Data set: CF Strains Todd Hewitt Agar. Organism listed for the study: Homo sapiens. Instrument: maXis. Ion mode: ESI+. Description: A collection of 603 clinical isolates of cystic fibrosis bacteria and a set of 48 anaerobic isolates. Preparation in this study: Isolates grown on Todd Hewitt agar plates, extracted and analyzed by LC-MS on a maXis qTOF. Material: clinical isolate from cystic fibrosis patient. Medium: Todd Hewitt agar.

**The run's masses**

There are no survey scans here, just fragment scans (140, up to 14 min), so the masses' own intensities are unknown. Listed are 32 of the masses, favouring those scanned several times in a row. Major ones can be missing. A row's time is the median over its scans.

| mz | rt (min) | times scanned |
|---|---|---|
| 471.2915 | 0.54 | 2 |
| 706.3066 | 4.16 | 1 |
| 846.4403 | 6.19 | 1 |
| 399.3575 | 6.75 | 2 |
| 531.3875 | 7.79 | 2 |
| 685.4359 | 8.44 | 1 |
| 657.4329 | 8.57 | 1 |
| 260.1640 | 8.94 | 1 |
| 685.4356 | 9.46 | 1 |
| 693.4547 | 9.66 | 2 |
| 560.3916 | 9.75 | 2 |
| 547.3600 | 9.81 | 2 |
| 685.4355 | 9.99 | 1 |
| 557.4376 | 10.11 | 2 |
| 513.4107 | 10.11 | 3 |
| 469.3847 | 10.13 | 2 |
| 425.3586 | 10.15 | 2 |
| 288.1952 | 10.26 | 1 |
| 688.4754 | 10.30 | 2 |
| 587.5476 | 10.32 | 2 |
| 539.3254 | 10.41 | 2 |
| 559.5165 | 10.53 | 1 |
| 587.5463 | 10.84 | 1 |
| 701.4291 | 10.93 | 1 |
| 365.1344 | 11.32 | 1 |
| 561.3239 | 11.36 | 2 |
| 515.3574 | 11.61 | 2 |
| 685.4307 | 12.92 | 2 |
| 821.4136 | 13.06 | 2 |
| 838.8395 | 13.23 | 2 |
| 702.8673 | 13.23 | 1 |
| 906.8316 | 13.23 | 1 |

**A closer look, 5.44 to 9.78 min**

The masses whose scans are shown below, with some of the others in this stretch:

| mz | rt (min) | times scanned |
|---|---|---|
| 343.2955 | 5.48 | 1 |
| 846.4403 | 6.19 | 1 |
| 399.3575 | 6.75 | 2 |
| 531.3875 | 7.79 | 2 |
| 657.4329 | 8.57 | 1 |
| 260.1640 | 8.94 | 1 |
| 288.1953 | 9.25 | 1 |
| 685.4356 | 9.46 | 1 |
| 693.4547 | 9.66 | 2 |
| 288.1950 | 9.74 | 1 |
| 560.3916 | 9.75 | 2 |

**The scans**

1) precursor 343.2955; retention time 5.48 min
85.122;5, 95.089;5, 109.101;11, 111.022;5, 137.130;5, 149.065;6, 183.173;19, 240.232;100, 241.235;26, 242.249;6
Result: Composition C19H39N2O3+; not identified further.
Peak formulas, by exact mass: 109.101: C8H13+; 183.173: C12H23O+; 240.232: C15H30NO+

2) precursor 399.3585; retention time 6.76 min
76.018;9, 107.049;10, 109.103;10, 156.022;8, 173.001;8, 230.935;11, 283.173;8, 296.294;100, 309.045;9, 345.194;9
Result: Ion C23H47N2O3+, likely [M+H]+ of C23H46N2O3; structure open.
Candidates for C23H46N2O3 [M+H]+, with the chance of each: pendecamaine, CCCCCCCCCCCCCCCC(=O)NCCC[N+](C)(C)CC(=O)[O-] 0.47; other 0.53
Peak formulas, by exact mass: 107.049: C7H7O+; 296.294: C19H38NO+

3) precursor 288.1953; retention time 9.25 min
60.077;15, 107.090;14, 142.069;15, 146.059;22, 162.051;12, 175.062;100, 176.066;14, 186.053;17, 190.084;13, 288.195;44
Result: Composition C18H26NO2+; not identified further. Likely class: Quinolines and derivatives.
Peak formulas, by exact mass: 146.059: C9H8NO+; 190.084: C11H12NO2+ (loss of C7H14); 288.195: precursor

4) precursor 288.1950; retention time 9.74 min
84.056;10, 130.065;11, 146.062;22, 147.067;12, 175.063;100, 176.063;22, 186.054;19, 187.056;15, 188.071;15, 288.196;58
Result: Composition C18H26NO2+; not identified further.
Peak formulas, by exact mass: 130.065: C9H8N+; 188.071: C11H10NO2+; 288.196: precursor

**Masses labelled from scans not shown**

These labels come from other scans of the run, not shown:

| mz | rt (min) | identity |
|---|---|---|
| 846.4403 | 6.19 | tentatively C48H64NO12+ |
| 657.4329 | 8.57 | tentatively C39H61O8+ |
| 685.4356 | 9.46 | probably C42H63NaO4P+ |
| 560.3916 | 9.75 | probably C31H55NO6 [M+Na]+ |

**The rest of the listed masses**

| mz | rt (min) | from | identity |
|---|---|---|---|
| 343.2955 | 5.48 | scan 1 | C19H39N2O3+ |
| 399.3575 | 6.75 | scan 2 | probably C23H46N2O3 [M+H]+ |
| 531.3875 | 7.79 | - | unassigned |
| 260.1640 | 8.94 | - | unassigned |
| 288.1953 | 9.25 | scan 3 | C18H26NO2+ |
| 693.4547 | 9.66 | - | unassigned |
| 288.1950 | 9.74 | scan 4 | C18H26NO2+ |